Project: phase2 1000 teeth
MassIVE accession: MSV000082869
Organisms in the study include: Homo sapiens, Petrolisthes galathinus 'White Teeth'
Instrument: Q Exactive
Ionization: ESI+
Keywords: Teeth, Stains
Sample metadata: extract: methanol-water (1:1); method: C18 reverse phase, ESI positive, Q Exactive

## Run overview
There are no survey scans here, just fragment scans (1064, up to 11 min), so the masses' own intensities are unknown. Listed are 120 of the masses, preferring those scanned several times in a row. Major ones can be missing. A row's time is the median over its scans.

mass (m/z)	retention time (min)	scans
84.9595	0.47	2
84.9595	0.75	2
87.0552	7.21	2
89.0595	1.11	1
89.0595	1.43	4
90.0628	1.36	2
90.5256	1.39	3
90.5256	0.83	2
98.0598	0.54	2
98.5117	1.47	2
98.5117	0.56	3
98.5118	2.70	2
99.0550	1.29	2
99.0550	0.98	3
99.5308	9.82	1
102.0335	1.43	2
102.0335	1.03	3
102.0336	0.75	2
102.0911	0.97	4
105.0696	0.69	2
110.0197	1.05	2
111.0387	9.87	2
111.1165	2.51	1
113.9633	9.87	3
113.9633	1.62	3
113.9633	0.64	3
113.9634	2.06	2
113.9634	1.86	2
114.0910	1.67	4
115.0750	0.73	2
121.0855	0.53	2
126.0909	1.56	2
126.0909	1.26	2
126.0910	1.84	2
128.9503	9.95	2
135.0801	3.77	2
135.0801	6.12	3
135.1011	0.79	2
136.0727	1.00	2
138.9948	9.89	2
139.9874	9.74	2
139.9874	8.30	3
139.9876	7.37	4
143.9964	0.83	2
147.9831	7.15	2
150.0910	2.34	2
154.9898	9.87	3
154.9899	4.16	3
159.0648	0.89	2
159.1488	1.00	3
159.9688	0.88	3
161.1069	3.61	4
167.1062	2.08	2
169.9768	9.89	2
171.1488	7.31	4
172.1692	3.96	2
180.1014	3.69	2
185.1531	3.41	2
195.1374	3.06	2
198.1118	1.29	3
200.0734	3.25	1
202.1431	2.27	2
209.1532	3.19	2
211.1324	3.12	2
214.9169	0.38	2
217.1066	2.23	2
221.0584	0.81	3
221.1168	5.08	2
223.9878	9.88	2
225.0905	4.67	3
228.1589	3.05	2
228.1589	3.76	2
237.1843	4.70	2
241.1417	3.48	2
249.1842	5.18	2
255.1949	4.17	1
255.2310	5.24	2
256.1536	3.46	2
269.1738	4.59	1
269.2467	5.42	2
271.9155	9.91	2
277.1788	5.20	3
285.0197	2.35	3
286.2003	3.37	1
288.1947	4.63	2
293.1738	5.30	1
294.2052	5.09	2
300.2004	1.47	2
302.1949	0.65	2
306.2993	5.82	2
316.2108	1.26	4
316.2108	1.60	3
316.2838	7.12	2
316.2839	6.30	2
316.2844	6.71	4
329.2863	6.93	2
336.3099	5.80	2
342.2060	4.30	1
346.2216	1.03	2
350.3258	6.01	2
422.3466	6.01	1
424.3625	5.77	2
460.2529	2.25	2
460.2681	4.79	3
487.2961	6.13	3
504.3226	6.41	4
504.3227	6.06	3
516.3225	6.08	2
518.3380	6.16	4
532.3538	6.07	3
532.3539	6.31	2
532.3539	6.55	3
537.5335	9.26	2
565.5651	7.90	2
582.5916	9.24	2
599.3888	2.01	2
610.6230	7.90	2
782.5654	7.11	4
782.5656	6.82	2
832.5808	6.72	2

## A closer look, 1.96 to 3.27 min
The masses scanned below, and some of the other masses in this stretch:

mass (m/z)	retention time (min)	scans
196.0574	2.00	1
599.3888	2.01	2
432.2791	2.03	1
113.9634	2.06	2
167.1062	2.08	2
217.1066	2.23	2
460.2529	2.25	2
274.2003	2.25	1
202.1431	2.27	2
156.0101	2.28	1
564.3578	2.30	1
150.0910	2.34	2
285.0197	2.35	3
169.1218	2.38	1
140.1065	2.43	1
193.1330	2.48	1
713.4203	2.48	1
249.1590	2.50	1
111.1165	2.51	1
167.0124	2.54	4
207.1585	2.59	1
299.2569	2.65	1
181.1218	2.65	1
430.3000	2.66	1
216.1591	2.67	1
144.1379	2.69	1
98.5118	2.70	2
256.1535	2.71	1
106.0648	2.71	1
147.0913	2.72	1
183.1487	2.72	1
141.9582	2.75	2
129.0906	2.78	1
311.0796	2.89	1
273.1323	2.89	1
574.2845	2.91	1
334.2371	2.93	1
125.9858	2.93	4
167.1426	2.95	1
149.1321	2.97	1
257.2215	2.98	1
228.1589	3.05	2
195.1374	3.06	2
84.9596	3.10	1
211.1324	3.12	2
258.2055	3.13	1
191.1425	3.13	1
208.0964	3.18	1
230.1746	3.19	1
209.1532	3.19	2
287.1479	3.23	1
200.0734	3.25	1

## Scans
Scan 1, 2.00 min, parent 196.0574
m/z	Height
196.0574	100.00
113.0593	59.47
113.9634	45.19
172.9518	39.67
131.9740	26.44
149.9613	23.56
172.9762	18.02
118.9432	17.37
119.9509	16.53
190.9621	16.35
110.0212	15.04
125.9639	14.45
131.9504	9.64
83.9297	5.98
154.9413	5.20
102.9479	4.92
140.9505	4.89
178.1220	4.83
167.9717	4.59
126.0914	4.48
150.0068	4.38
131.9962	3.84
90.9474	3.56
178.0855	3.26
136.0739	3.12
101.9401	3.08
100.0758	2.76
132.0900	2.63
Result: The ion is C7H11NNaO4+. Another ion of the same compound would help confirm this. Much of the strong signal is not assigned to this ion.

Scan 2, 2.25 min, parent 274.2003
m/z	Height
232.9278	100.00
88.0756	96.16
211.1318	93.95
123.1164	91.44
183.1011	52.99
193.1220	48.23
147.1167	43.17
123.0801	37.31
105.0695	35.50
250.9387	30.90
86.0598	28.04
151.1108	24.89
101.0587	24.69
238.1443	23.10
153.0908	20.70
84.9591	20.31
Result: Best ion formula, uncertain: C14H28NO4+. Another ion of the same compound would help confirm this.
Annotated peaks:
86.0598 C4H8NO+ loss of C10H20O3
88.0756 C4H10NO+ loss of C10H18O3
101.0587 C5H9O2+ loss of C9H19NO2
105.0695 C8H9+
123.0801 C8H11O+
123.1164 C9H15+ loss of C5H13NO4
147.1167 C11H15+
193.1220 C12H17O2+
211.1318 C12H19O3+

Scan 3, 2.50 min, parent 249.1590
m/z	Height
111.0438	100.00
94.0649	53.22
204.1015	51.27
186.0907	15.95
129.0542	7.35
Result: Best ion formula, uncertain: C14H21N2O2+.
Annotated peaks:
94.0649 C6H8N+ loss of C8H13NO2
111.0438 C6H7O2+ loss of C8H14N2
186.0907 C12H12NO+
204.1015 C12H14NO2+ loss of C2H7N

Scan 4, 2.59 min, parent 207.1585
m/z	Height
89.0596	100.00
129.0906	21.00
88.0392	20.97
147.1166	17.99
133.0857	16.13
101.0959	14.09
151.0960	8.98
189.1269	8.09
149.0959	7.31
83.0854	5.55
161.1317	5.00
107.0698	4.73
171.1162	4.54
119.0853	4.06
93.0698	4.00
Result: [M+H]+ of C10H22O4; probably Triethylene glycol monobutyl ether, CCCCOCCOCCOCCO or a near isomer. Likely class: Organooxygen compounds.
Annotated peaks:
83.0854 C6H11+
89.0596 C4H9O2+ loss of C6H14O2
93.0698 C7H9+
101.0959 C6H13O+ loss of C4H10O3
107.0698 C4H11O3+ loss of C6H12O
119.0853 C9H11+
129.0906 C7H13O2+
133.0857 C6H13O3+ loss of C4H10O
151.0960 C6H15O4+ loss of C4H8
Structure candidates for C10H22O4 [M+H]+, most likely first:
0.47 Triethylene glycol monobutyl ether, CCCCOCCOCCOCCO
0.53 none of these

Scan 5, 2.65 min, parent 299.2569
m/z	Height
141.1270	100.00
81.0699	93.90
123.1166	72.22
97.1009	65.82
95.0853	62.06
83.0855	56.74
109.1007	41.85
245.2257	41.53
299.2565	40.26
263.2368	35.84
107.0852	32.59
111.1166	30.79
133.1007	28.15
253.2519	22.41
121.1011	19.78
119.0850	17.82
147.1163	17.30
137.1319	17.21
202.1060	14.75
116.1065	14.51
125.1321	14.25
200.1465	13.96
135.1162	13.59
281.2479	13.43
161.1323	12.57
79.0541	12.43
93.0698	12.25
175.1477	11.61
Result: Likely formula C18H34O3 ([M+H]+, ion C18H35O3+).
Annotated peaks:
79.0541 C6H7+
81.0699 C6H9+
83.0855 C6H11+
93.0698 C7H9+
95.0853 C7H11+
97.1009 C7H13+
107.0852 C8H11+
109.1007 C8H13+ loss of C10H22O3
111.1166 C8H15+ loss of C10H20O3
119.0850 C9H11+
121.1011 C9H13+
123.1166 C9H15+ loss of C9H20O3
125.1321 C9H17+ loss of C9H18O3
133.1007 C10H13+
135.1162 C10H15+
137.1319 C10H17+ loss of C8H18O3
141.1270 C9H17O+ loss of C9H18O2
147.1163 C11H15+
161.1323 C12H17+
245.2257 C18H29+ loss of 3 H2O
253.2519 C17H33O+ loss of CH2O2
263.2368 C18H31O+ loss of 2 H2O
299.2565 C18H35O3+ precursor
Structure candidates for C18H34O3 [M+H]+, most likely first:
0.13 10-Oxooctadecanoic acid, CCCCCCCCC(=O)CCCCCCCCC(=O)O
0.05 FA 18:1+1O, CCCCCCCCC1OC1CCCCCCCC(=O)O
0.82 none of these

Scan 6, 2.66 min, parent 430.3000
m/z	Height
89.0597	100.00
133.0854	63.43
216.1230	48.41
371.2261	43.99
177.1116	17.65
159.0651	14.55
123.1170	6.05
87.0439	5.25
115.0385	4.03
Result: Best ion formula, uncertain: C19H44NO9+.
Annotated peaks:
87.0439 C4H7O2+
89.0597 C4H9O2+
115.0385 C5H7O3+
123.1170 C9H15+
133.0854 C6H13O3+
159.0651 C7H11O4+
177.1116 C8H17O4+
216.1230 C10H18NO4+
371.2261 C16H35O9+ loss of C3H9N

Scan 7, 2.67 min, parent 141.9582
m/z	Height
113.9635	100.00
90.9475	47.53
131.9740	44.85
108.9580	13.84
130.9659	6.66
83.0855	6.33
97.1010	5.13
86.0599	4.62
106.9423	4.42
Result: Reads as inorganic or metal-containing ion.

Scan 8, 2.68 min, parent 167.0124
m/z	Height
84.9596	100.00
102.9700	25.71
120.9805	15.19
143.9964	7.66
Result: Reads as inorganic or metal-containing ion.

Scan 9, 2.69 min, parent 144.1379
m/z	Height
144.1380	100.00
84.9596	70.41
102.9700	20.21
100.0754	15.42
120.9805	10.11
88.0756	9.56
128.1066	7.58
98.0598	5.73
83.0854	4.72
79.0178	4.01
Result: Best ion formula, uncertain: C8H18NO+. This scan alone may not settle the call.

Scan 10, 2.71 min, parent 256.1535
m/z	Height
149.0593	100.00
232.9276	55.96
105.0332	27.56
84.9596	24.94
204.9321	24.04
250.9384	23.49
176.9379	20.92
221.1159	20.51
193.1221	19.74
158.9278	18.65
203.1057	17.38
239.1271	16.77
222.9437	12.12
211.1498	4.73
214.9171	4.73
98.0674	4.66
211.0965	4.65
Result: Best ion formula, uncertain: C13H22NO4+. This scan alone may not settle the call. Much of the strong signal is not assigned to this ion.

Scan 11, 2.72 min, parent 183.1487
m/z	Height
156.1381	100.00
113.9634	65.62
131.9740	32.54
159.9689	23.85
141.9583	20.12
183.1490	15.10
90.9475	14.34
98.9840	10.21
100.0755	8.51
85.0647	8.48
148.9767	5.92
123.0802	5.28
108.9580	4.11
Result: The ion is C10H19N2O+. This scan alone may not settle the call. Much of the strong signal is not assigned to this ion.

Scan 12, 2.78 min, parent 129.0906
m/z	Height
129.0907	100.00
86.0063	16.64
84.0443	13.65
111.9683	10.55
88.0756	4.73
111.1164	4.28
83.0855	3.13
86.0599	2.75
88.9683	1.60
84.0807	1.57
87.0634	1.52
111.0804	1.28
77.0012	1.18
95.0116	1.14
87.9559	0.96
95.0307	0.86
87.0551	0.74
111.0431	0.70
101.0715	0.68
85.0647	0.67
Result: Likely formula C7H12O2 ([M+H]+, ion C7H13O2+).

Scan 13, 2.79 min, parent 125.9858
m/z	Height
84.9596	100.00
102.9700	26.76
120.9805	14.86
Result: Probably not a sample metabolite as such: calcium adduct ion, CaC3H4NO2+.

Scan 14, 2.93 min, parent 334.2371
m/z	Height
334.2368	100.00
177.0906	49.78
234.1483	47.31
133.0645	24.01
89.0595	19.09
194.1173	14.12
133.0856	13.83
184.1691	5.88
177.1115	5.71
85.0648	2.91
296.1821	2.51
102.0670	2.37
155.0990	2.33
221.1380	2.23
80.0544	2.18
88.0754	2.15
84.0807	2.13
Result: Likely formula C20H31NO3 ([M+H]+, ion C20H32NO3+). Likely class: Benzene and substituted derivatives.
Annotated peaks:
84.0807 C5H10N+
85.0648 C5H9O+
88.0754 C4H10NO+
133.0645 C9H9O+
177.0906 C11H13O2+ loss of C9H19NO
184.1691 C11H22NO+ loss of C9H10O2
194.1173 C11H16NO2+ loss of C9H16O
234.1483 C14H20NO2+ loss of C6H12O
334.2368 C20H32NO3+ precursor

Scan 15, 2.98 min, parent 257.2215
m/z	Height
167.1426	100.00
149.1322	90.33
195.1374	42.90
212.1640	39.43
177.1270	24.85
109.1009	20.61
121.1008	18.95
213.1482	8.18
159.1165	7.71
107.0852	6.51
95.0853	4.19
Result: Best ion formula, uncertain: C14H29N2O2+. Another ion of the same compound would help confirm this.
Annotated peaks:
95.0853 C7H11+ loss of C7H18N2O2
107.0852 C8H11+
109.1009 C8H13+ loss of C6H16N2O2
121.1008 C9H13+
149.1322 C11H17+
167.1426 C11H19O+ loss of C3H10N2O
212.1640 C12H22NO2+ loss of C2H7N

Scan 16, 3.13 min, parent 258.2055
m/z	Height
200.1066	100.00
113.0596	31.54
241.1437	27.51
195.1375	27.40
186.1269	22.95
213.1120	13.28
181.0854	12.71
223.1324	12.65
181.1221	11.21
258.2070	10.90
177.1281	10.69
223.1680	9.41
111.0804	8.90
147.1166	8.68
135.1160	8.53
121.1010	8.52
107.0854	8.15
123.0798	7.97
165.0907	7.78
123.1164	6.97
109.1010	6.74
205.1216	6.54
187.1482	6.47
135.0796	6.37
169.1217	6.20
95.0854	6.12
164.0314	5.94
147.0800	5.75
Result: The ion is C14H28NO3+. This scan alone may not settle the call.

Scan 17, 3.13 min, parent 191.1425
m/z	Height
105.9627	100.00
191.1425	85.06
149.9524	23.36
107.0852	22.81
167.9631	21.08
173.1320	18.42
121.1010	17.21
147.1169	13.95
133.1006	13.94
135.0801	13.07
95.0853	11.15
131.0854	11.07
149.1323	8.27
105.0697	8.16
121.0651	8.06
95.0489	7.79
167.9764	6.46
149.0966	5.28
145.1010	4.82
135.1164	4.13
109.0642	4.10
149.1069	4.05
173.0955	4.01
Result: The ion is C13H19O+.

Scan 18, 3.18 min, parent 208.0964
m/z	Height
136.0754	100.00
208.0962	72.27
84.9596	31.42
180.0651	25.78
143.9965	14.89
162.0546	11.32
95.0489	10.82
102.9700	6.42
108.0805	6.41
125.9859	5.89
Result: Likely formula C11H13NO3 ([M+H]+, ion C11H14NO3+).
Annotated peaks:
95.0489 C6H7O+ loss of C5H7NO2
108.0805 C7H10N+ loss of C4H4O3
136.0754 C8H10NO+ loss of C3H4O2
162.0546 C9H8NO2+ loss of C2H6O
180.0651 C9H10NO3+ loss of C2H4
208.0962 C11H14NO3+ precursor
Structure candidates for C11H13NO3 [M+H]+, most likely first:
0.29 ethyl 4-[formyl(methyl)amino]benzoate, CCOC(=O)c1ccc(N(C)C=O)cc1
0.04 ethyl N-(4-formylphenyl)-N-methylcarbamate, CCOC(=O)N(C)c1ccc(C=O)cc1
0.67 none of these

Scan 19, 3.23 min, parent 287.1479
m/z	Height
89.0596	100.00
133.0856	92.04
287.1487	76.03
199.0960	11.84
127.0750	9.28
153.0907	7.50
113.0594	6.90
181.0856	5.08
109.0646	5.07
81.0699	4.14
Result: Best ion formula, uncertain: C14H23O6+. This spectrum alone may not be enough to confirm it.
Annotated peaks:
81.0699 C6H9+
89.0596 C4H9O2+ loss of C10H14O4
109.0646 C7H9O+ loss of C7H14O5
113.0594 C6H9O2+ loss of C8H14O4
127.0750 C7H11O2+ loss of C7H12O4
133.0856 C6H13O3+ loss of C8H10O3
153.0907 C9H13O2+ loss of C5H10O4
181.0856 C10H13O3+ loss of C4H10O3
199.0960 C10H15O4+ loss of C4H8O2
287.1487 C14H23O6+ precursor

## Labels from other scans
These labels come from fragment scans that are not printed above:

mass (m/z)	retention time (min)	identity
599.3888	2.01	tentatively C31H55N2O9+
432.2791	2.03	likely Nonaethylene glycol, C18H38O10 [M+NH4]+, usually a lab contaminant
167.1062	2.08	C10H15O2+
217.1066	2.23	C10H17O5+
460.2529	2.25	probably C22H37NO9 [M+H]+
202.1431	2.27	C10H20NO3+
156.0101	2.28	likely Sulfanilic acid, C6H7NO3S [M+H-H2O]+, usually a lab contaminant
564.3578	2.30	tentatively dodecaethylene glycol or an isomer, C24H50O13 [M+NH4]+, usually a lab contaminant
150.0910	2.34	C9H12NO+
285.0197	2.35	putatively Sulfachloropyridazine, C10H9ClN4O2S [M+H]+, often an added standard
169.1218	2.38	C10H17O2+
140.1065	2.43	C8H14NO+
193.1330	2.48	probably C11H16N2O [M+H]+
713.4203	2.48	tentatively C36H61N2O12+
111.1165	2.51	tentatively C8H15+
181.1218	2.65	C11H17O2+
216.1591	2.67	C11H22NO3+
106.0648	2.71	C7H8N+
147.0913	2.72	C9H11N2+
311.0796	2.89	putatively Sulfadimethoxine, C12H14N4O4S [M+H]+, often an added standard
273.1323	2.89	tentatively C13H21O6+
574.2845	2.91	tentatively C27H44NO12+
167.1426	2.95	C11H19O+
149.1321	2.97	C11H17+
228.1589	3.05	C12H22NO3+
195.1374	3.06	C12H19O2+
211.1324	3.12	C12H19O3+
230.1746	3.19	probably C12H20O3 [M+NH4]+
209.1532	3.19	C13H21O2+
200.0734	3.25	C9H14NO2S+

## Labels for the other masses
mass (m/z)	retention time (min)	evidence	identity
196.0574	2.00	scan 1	probably C7H11NNaO4+ (the spectrum may be mixed)
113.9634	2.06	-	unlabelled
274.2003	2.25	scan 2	tentatively C14H28NO4+
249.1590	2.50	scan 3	tentatively C14H21N2O2+
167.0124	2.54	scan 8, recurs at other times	probably an inorganic or metal-containing ion (perhaps background, or a peak's tail)
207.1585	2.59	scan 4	likely Triethylene glycol monobutyl ether or an isomer, C10H22O4 [M+H]+, usually a lab contaminant
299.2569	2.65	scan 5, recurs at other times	probably C18H34O3 [M+H]+ (perhaps background, or a peak's tail)
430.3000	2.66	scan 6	tentatively C19H44NO9+
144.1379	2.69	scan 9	tentatively C8H18NO+
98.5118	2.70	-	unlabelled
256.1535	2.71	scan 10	tentatively C13H22NO4+ (the spectrum may be mixed)
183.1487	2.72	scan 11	probably C10H19N2O+ (the spectrum may be mixed)
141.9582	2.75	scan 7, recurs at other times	probably an inorganic or metal-containing ion (perhaps background, or a peak's tail)
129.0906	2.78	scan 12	probably C7H12O2 [M+H]+
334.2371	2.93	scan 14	probably C20H31NO3 [M+H]+
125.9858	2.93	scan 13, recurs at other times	probably a calcium adduct ion (perhaps background, or a peak's tail)
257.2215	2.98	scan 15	tentatively C14H29N2O2+
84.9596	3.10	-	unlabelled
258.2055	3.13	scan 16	probably C14H28NO3+
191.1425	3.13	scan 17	probably C13H19O+
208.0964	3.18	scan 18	probably C11H13NO3 [M+H]+
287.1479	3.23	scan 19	tentatively C14H23O6+